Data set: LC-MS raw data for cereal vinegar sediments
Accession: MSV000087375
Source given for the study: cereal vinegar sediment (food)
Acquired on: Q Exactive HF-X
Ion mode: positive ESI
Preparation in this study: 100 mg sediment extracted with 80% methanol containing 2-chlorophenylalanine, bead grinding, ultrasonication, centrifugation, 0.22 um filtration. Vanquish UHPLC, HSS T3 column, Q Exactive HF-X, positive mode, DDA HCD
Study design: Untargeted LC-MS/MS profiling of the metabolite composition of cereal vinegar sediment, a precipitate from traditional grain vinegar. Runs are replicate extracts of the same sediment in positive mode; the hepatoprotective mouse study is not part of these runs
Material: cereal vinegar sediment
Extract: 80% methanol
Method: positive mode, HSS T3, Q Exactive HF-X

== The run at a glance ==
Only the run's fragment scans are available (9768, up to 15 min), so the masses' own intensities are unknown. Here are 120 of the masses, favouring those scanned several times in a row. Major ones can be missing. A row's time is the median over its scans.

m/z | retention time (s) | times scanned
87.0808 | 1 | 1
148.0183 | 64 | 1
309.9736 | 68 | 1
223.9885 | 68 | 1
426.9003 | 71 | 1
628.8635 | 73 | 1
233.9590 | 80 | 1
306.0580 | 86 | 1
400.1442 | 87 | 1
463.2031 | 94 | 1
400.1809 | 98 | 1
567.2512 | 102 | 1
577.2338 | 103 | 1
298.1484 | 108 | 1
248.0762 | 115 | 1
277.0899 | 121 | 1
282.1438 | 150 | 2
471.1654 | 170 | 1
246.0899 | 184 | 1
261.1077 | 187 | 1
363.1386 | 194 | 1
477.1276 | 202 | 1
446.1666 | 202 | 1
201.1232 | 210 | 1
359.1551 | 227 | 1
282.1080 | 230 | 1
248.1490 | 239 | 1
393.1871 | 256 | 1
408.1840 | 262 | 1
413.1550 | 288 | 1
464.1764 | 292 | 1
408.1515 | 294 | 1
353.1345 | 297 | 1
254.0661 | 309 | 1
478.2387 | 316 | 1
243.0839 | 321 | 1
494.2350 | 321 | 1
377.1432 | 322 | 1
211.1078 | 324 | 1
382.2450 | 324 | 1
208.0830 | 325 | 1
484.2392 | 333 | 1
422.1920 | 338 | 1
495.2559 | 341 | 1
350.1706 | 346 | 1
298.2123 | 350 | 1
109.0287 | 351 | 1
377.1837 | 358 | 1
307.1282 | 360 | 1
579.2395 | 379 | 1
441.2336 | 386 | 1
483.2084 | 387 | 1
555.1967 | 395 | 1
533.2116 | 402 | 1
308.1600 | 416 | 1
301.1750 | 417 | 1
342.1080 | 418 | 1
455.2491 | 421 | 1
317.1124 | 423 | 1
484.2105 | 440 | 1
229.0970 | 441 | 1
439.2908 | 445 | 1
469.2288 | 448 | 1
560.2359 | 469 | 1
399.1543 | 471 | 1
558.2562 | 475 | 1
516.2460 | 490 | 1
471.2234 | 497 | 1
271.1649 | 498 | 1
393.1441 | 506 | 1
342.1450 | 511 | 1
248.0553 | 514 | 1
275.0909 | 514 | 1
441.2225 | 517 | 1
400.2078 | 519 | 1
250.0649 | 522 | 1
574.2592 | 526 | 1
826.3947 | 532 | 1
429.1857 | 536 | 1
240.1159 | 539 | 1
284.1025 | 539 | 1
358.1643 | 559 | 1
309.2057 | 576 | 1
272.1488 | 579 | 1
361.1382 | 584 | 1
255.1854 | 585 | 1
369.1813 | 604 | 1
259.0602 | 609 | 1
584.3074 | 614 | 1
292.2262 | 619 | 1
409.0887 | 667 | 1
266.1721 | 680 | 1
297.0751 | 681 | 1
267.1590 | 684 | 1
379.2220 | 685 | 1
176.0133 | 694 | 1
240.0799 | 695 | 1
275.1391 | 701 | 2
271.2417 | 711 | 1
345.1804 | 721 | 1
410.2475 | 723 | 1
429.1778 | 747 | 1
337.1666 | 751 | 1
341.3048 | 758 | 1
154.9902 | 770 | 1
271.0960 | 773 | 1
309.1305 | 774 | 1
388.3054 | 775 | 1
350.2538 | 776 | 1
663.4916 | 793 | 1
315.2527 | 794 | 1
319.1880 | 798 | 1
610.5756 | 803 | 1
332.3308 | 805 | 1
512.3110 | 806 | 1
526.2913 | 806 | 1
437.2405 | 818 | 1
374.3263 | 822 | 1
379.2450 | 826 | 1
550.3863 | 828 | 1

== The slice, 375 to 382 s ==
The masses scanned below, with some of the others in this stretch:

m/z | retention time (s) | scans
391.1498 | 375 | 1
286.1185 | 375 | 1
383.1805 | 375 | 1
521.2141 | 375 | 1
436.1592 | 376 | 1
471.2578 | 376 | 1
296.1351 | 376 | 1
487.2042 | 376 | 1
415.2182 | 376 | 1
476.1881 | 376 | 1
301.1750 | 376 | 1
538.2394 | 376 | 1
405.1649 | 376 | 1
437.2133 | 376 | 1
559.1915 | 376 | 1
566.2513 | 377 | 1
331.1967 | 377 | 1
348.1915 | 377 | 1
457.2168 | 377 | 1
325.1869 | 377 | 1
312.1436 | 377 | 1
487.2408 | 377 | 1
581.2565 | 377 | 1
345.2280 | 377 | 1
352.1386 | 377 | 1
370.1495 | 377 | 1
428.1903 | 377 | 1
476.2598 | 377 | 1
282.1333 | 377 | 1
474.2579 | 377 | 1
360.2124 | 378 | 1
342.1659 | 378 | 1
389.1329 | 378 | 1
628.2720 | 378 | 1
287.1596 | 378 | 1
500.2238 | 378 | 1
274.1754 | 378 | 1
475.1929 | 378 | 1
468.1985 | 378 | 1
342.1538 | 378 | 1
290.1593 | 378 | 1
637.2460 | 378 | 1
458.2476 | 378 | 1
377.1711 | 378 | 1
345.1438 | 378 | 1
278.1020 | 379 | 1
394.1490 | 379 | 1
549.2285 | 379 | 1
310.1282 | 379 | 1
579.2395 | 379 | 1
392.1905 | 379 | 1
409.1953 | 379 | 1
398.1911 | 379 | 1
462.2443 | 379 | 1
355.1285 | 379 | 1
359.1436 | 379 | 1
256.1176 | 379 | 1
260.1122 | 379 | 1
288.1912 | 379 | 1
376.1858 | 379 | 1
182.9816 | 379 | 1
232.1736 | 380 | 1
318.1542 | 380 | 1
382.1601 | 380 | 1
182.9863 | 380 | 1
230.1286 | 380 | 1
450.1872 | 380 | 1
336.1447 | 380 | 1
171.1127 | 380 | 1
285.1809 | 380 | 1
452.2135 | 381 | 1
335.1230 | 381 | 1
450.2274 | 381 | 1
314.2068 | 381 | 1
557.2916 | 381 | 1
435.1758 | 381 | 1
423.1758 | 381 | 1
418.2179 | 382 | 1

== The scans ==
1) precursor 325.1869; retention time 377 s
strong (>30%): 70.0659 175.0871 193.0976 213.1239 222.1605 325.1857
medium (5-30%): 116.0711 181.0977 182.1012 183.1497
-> Tentative composition C15H25N4O4+.
Peaks: 70.0659 = C4H8N+ | 116.0711 = C5H10NO2+ | 175.0871 = C10H11N2O+ | 181.0977 = C9H13N2O2+ | 183.1497 = C10H19N2O+ | 193.0976 = C10H13N2O2+ | 213.1239 = C10H17N2O3+ | 222.1605 = C12H20N3O+ | 325.1857 = C15H25N4O4+ precursor

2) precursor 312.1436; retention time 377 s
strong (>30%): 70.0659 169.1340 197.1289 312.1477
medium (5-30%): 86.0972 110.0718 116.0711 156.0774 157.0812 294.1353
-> Tentative composition C15H22NO6+. This spectrum alone may not be enough to confirm it.

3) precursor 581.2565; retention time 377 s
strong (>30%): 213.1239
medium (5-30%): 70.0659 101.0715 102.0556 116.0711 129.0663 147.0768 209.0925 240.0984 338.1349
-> Small ions: 147.0768 C5H11N2O3+, 129.0663 C5H9N2O2+, 116.0711 C5H10NO2+, 102.0556 C4H8NO2+, 101.0715 C4H9N2O+, 70.0659 C4H8N+. Commonly read as 70.0659 (proline immonium), though other structures fit. No confident formula. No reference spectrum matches.

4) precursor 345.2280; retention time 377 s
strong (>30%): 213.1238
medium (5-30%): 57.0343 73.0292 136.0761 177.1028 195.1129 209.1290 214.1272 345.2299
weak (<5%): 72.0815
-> Small ions: 136.0761 C8H10NO+, 73.0292 C3H5O2+. No confident formula. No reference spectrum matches.

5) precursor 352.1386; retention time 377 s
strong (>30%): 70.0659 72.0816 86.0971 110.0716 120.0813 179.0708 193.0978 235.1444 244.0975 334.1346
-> Small ions: 120.0813 C8H10N+, 110.0716 C5H8N3+, 86.0971 C5H12N+, 72.0816 C4H10N+, 70.0659 C4H8N+. Commonly read as 120.0813 (phenylalanine immonium), 110.0716 (histidine immonium), 86.0971 (leucine or isoleucine immonium), though other structures fit. No confident formula. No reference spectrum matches.

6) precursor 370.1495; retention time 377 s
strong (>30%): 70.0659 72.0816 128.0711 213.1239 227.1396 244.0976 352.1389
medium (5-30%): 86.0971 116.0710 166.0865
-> C17H24NO8+; most likely C17H23NO8 as [M+H]+. No structure assigned.
Peaks: 70.0659 = C4H8N+ | 72.0816 = C4H10N+ | 86.0971 = C5H12N+ | 116.0710 = C5H10NO2+ | 128.0711 = C6H10NO2+ | 166.0865 = C9H12NO2+ | 244.0976 = C14H14NO3+

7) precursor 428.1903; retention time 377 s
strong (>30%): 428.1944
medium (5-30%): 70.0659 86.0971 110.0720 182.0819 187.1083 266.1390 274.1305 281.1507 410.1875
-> Mass differences fit C6H10O5 to 266.1390. Small ions: 110.0720 C5H8N3+, 86.0971 C5H12N+, 70.0659 C4H8N+. Commonly read as 110.0720 (histidine immonium), 86.0971 (leucine or isoleucine immonium), 70.0659 (proline immonium), though other structures fit. No confident formula. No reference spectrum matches.

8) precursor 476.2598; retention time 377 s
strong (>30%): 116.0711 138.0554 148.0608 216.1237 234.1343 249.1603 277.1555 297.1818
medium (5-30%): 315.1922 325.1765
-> C21H38N3O9+; most likely C21H37N3O9 as [M+H]+. No structure assigned. This scan alone may not settle the call.
Peaks: 116.0711 = C5H10NO2+ | 138.0554 = C7H8NO2+ | 148.0608 = C5H10NO4+ | 216.1237 = C10H18NO4+ | 234.1343 = C10H20NO5+ | 249.1603 = C14H21N2O2+ | 297.1818 = C15H25N2O4+ | 315.1922 = C15H27N2O5+ | 325.1765 = C16H25N2O5+

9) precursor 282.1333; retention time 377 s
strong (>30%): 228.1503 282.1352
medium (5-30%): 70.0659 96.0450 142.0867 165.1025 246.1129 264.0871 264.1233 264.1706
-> Tentative composition C14H20NO5+.
Peaks: 70.0659 = C4H8N+ | 96.0450 = C5H6NO+ | 142.0867 = C7H12NO2+ | 246.1129 = C14H16NO3+ (loss of 2 H2O) | 264.1233 = C14H18NO4+ (loss of H2O) | 282.1352 = C14H20NO5+ precursor

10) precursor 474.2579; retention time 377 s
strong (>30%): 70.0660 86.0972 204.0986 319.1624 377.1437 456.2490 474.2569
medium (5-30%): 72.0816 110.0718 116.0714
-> Mass differences fit H2O to 456.2490. Small ions: 116.0714 C5H10NO2+, 110.0718 C5H8N3+, 86.0972 C5H12N+. Commonly read as 110.0718 (histidine immonium), 86.0972 (leucine or isoleucine immonium), though other structures fit. No confident formula. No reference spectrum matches.

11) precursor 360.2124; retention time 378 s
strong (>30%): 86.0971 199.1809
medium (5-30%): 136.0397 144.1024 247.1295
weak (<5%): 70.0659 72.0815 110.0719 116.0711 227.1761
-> C16H30N3O6+; most likely C16H29N3O6 as [M+H]+. No structure assigned.
Chance of each structure for C16H29N3O6 [M+H]+: Ile-Ile-Asp, CCC(C)C(N)C(=O)NC(C(=O)NC(CC(=O)O)C(=O)O)C(C)CC, p=0.11 | Ile-Leu-Asp, CCC(C)C(N)C(=O)NC(CC(C)C)C(=O)NC(CC(=O)O)C(=O)O, p=0.09 | Leu-Ile-Asp, CCC(C)C(NC(=O)C(N)CC(C)C)C(=O)NC(CC(=O)O)C(=O)O, p=0.08 | Leu-Leu-Asp, CC(C)CC(N)C(=O)NC(CC(C)C)C(=O)NC(CC(=O)O)C(=O)O, p=0.06 | not listed, p=0.66
Peaks: 72.0815 = C4H10N+ | 86.0971 = C5H12N+ | 136.0397 = C7H6NO2+ | 144.1024 = C7H14NO2+ | 199.1809 = C11H23N2O+ | 247.1295 = C10H19N2O5+

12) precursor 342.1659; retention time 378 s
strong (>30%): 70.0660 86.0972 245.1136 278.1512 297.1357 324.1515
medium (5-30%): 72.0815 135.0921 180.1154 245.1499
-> Mass differences fit CH2O2 + H2O to 278.1512. Small ions: 135.0921 C8H11N2+, 86.0972 C5H12N+, 72.0815 C4H10N+, 70.0660 C4H8N+. Commonly read as 86.0972 (leucine or isoleucine immonium), 70.0660 (proline immonium), though other structures fit. No confident formula. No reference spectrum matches.

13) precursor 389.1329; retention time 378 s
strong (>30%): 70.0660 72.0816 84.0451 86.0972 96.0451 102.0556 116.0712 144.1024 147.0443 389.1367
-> Small ions: 144.1024 C7H14NO2+, 116.0712 C5H10NO2+, 102.0556 C4H8NO2+, 96.0451 C5H6NO+, 86.0972 C5H12N+, 84.0451 C4H6NO+, 72.0816 C4H10N+, 70.0660 C4H8N+. Commonly read as 86.0972 (leucine or isoleucine immonium), 84.0451 (glutamate or glutamine fragment), 70.0660 (proline immonium), though other structures fit. Ranked ion formulas (unconfirmed): C19H21N2O7+ 0.19. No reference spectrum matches.

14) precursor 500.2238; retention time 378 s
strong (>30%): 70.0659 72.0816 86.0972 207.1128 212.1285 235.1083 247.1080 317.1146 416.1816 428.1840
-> Small ions: 86.0972 C5H12N+, 72.0816 C4H10N+, 70.0659 C4H8N+. Commonly read as 86.0972 (leucine or isoleucine immonium), 70.0659 (proline immonium), though other structures fit. No confident formula. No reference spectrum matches.

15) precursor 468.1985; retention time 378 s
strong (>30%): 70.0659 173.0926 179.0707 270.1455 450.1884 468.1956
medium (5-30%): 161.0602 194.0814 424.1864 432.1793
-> Mass differences fit 2 H2O to 432.1793. Small ions: 173.0926 C7H13N2O3+, 70.0659 C4H8N+. Commonly read as 70.0659 (proline immonium), though other structures fit. Ranked ion formulas (unconfirmed): C22H34N3O4S2+ 0.24; C22H26N7O5+ 0.10; C21H30N3O9+ 0.08. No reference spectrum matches.

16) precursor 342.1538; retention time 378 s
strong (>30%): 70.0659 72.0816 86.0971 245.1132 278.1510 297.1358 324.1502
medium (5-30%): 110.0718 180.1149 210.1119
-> Mass differences fit C5H8O4 to 210.1119. Small ions: 110.0718 C5H8N3+, 86.0971 C5H12N+, 70.0659 C4H8N+. Commonly read as 110.0718 (histidine immonium), 86.0971 (leucine or isoleucine immonium), 70.0659 (proline immonium), though other structures fit. No confident formula. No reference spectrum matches.

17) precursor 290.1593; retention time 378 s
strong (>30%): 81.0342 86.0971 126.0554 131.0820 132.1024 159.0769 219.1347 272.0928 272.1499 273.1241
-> Mass differences fit H2O to 272.1499. Ranked ion formulas (unconfirmed): C13H24NO6+ 0.92. The first would be C13H23NO6 as [M+H]+. If C13H24NO6+: fragments: 272.1499 C13H22NO5+, 132.1024 C6H14NO2+, 126.0554 C6H8NO2+, 86.0971 C5H12N+, 81.0342 C5H5O+. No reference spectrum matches.

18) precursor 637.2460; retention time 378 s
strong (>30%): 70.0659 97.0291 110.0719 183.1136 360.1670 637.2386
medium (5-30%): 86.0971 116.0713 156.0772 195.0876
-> Small ions: 156.0772 C6H10N3O2+, 116.0713 C5H10NO2+, 110.0719 C5H8N3+, 97.0291 C5H5O2+, 86.0971 C5H12N+, 70.0659 C4H8N+. Commonly read as 110.0719 (histidine immonium), 86.0971 (leucine or isoleucine immonium), 70.0659 (proline immonium), though other structures fit. No confident formula. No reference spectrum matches.

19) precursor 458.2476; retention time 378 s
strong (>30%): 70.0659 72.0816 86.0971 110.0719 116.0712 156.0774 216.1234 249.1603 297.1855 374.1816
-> Small ions: 156.0774 C6H10N3O2+, 116.0712 C5H10NO2+, 110.0719 C5H8N3+, 86.0971 C5H12N+, 72.0816 C4H10N+, 70.0659 C4H8N+. Commonly read as 110.0719 (histidine immonium), 86.0971 (leucine or isoleucine immonium), 70.0659 (proline immonium), though other structures fit. No confident formula. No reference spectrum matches.

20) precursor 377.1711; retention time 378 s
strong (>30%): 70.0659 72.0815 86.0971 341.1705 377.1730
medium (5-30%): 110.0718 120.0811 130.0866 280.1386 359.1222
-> Small ions: 130.0866 C6H12NO2+, 120.0811 C8H10N+, 110.0718 C5H8N3+, 86.0971 C5H12N+, 72.0815 C4H10N+, 70.0659 C4H8N+. Commonly read as 120.0811 (phenylalanine immonium), 110.0718 (histidine immonium), 86.0971 (leucine or isoleucine immonium), though other structures fit. No confident formula. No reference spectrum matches.

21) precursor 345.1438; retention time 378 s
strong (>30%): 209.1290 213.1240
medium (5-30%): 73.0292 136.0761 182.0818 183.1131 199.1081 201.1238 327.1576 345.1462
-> Tentative composition C18H21N2O5+. This ion alone may not settle the call.
Peaks: 73.0292 = C3H5O2+ | 136.0761 = C8H10NO+ | 182.0818 = C9H12NO3+ | 183.1131 = C9H15N2O2+ | 199.1081 = C9H15N2O3+ | 209.1290 = C11H17N2O2+ | 213.1240 = C10H17N2O3+ | 345.1462 = C18H21N2O5+ precursor

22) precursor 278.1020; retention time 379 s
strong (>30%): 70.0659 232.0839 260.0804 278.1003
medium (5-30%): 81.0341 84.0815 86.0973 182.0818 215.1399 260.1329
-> Small ions: 86.0973 C5H12N+, 84.0815 C5H10N+, 81.0341 C5H5O+, 70.0659 C4H8N+. Commonly read as 70.0659 (proline immonium), though other structures fit. No confident formula. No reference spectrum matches.

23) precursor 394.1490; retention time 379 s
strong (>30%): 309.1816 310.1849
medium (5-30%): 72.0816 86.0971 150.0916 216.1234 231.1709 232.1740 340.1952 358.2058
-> Small ions: 150.0916 C9H12NO+, 86.0971 C5H12N+, 72.0816 C4H10N+. Commonly read as 86.0971 (leucine or isoleucine immonium), though other structures fit. No confident formula. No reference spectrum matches.

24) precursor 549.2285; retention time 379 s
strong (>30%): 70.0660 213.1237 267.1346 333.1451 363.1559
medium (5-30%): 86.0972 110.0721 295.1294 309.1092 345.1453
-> Small ions: 110.0721 C5H8N3+, 86.0972 C5H12N+. Commonly read as 110.0721 (histidine immonium), 86.0972 (leucine or isoleucine immonium), though other structures fit. No confident formula. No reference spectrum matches.

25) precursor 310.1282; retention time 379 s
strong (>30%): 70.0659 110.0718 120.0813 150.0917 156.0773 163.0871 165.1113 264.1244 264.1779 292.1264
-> C15H20NO6+; most likely C15H19NO6 as [M+H]+. No structure assigned.
Peaks: 70.0659 = C4H8N+ | 120.0813 = C8H10N+ | 150.0917 = C9H12NO+ | 264.1244 = C14H18NO4+ (loss of CH2O2)

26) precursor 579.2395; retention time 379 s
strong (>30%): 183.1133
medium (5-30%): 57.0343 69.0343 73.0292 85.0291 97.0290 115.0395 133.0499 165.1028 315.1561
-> Ranked ion formulas (unconfirmed): C24H39N2O14+ 0.63. If C24H39N2O14+: assigned product ions: 315.1561 C14H23N2O6+, 183.1133 C9H15N2O2+, 165.1028 C9H13N2O+, 133.0499 C5H9O4+, 115.0395 C5H7O3+, 97.0290 C5H5O2+, 85.0291 C4H5O2+, 73.0292 C3H5O2+, 69.0343 C4H5O+, 57.0343 C3H5O+. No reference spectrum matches.

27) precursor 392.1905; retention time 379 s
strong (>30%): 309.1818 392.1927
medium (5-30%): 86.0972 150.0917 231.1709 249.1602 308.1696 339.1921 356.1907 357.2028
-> Small ions: 150.0917 C9H12NO+, 86.0972 C5H12N+. Commonly read as 86.0972 (leucine or isoleucine immonium), though other structures fit. No confident formula. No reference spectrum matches.

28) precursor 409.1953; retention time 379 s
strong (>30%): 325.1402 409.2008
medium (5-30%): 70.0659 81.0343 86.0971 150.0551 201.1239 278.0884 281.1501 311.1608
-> Small ions: 150.0551 C8H8NO2+, 86.0971 C5H12N+, 81.0343 C5H5O+, 70.0659 C4H8N+. Commonly read as 86.0971 (leucine or isoleucine immonium), 70.0659 (proline immonium), though other structures fit. No confident formula. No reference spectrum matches.

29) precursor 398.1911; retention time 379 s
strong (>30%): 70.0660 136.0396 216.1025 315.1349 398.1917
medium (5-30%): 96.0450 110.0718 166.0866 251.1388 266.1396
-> Tentative composition C18H28N3O7+.
Peaks: 70.0660 = C4H8N+ | 96.0450 = C5H6NO+ | 110.0718 = C5H8N3+ | 136.0396 = C7H6NO2+ | 166.0866 = C9H12NO2+ | 216.1025 = C13H14NO2+ | 266.1396 = C14H20NO4+ | 315.1349 = C17H19N2O4+ | 398.1917 = C18H28N3O7+ precursor

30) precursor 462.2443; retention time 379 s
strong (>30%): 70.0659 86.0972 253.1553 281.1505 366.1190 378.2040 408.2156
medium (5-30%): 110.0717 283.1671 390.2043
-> Tentative composition C20H36N3O9+. This scan alone may not settle the call.
Peaks: 70.0659 = C4H8N+ | 86.0972 = C5H12N+ | 110.0717 = C5H8N3+ | 253.1553 = C13H21N2O3+ | 281.1505 = C14H21N2O4+ | 283.1671 = C14H23N2O4+ | 378.2040 = C19H28N3O5+ | 390.2043 = C20H28N3O5+ | 408.2156 = C20H30N3O6+ (loss of 3 H2O)

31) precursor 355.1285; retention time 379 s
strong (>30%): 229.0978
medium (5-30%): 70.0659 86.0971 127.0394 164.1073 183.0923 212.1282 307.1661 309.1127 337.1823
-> Ranked ion formulas (unconfirmed): C19H19N2O5+ 0.57. The first would be C19H18N2O5 as [M+H]+. If C19H19N2O5+: assigned ions: 229.0978 C13H13N2O2+, 183.0923 C12H11N2+, 164.1073 C10H14NO+, 127.0394 C6H7O3+, 86.0971 C5H12N+, 70.0659 C4H8N+. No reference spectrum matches.

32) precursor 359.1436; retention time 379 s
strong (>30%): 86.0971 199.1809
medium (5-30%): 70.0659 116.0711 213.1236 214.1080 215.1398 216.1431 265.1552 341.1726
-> Small ions: 116.0711 C5H10NO2+, 86.0971 C5H12N+, 70.0659 C4H8N+. Commonly read as 86.0971 (leucine or isoleucine immonium), though other structures fit. Ranked ion formulas (unconfirmed): C15H23N2O8+ 0.41. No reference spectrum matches.

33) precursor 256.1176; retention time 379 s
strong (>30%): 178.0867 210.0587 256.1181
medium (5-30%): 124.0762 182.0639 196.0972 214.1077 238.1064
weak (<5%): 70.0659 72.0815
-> C12H18NO5+; most likely C12H17NO5 as [M+H]+. No structure assigned.
Chance of each structure for C12H17NO5 [M+H]+: Rubrobramide, CC(C)CC12NC(=O)C3(O)C(=O)CC(C)(OC13)O2, p=0.20 | not listed, p=0.80
Peaks: 70.0659 = C4H8N+ | 72.0815 = C4H10N+ | 124.0762 = C7H10NO+ | 178.0867 = C10H12NO2+ (loss of C2H6O3) | 196.0972 = C10H14NO3+ (loss of C2H4O2) | 214.1077 = C10H16NO4+ (loss of C2H2O) | 256.1181 = C12H18NO5+ precursor

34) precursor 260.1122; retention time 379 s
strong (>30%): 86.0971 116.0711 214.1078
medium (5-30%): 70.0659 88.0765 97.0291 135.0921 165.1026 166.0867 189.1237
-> Tentative composition C11H18NO6+. This scan alone may not settle the call.
Peaks: 70.0659 = C4H8N+ | 86.0971 = C5H12N+ | 88.0765 = C4H10NO+ | 97.0291 = C5H5O2+ | 116.0711 = C5H10NO2+ | 166.0867 = C9H12NO2+ (loss of C2H6O4) | 214.1078 = C10H16NO4+ (loss of CH2O2)

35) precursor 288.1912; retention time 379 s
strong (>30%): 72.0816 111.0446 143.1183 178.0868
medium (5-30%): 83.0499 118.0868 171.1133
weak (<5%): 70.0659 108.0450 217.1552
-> Tentative composition C13H26N3O4+.
Peaks: 72.0816 = C4H10N+ | 83.0499 = C5H7O+ | 111.0446 = C6H7O2+ | 118.0868 = C5H12NO2+ | 143.1183 = C7H15N2O+ | 171.1133 = C8H15N2O2+ | 178.0868 = C10H12NO2+

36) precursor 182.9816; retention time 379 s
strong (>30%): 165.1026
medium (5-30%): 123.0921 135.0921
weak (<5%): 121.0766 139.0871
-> No confident formula. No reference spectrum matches.

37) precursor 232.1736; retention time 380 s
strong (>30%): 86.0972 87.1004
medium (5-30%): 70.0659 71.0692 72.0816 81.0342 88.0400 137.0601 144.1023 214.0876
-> Small ions: 86.0972 C5H12N+, 72.0816 C4H10N+, 70.0659 C4H8N+. Commonly read as 86.0972 (leucine or isoleucine immonium), though other structures fit. No confident formula. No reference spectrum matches.

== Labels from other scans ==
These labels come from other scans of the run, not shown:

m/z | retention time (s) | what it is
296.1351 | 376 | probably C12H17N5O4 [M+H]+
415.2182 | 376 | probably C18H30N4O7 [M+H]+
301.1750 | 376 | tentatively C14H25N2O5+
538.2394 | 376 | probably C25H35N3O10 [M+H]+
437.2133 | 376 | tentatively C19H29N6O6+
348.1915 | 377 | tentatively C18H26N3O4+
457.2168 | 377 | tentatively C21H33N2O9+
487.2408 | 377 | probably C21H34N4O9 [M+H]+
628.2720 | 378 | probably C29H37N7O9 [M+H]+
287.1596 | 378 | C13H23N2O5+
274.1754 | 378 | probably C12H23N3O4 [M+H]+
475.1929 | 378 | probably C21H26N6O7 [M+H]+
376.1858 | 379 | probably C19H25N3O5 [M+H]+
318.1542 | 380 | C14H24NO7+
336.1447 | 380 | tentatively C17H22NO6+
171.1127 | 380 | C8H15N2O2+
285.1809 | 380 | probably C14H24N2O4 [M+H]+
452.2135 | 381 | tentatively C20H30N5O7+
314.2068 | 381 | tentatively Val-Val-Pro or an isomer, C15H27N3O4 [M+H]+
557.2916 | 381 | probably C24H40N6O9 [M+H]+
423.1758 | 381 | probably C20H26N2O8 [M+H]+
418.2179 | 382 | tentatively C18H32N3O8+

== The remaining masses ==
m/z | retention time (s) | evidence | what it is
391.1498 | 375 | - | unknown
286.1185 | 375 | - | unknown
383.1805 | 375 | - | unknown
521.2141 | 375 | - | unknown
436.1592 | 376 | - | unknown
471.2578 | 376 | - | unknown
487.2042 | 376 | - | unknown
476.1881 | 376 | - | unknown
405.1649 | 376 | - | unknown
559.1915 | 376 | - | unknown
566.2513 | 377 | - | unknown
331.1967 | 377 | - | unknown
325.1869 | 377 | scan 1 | tentatively C15H25N4O4+
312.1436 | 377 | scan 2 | tentatively C15H22NO6+
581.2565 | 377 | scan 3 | unknown
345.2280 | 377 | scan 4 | unknown
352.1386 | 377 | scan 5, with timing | probably [M+H-H2O]+ of the molecule that gives 370.1495 (C17H23NO8)
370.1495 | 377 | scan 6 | probably C17H23NO8 [M+H]+
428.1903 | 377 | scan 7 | unknown
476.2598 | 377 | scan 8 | probably C21H37N3O9 [M+H]+
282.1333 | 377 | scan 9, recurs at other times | tentatively C14H20NO5+ (perhaps background, or a peak's tail)
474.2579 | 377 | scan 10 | unknown
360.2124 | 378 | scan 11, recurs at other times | probably C16H29N3O6 [M+H]+ (perhaps background, or a peak's tail)
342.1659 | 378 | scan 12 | unknown
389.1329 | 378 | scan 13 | unknown
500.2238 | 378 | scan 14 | unknown
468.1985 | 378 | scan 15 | unknown
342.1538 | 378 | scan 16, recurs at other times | unknown (perhaps background, or a peak's tail)
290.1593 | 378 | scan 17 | unknown
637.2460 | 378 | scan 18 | unknown
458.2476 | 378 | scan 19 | unknown
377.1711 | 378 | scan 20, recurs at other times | unknown (perhaps background, or a peak's tail)
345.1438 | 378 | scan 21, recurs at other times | tentatively C18H21N2O5+ (perhaps background, or a peak's tail)
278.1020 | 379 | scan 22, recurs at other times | unknown (perhaps background, or a peak's tail)
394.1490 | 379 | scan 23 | unknown
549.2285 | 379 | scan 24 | unknown
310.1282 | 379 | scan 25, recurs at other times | probably C15H19NO6 [M+H]+ (perhaps background, or a peak's tail)
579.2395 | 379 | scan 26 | unknown
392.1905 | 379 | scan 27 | unknown
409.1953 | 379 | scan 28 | unknown
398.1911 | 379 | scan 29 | tentatively C18H28N3O7+
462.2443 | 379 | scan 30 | tentatively C20H36N3O9+
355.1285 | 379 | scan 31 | unknown
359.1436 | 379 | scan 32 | unknown
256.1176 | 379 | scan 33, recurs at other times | probably C12H17NO5 [M+H]+ (perhaps background, or a peak's tail)
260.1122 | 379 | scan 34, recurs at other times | tentatively C11H18NO6+ (perhaps background, or a peak's tail)
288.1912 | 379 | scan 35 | tentatively C13H26N3O4+
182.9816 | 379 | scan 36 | unknown
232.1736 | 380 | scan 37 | unknown
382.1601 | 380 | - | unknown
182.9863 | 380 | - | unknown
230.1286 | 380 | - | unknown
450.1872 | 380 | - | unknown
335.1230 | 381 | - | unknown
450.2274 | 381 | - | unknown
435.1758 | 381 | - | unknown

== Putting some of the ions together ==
- At 377 s, 2 masses probably come from one molecule, C17H23NO8: 370.1495 [M+H]+ and 352.1386 [M+H-H2O]+.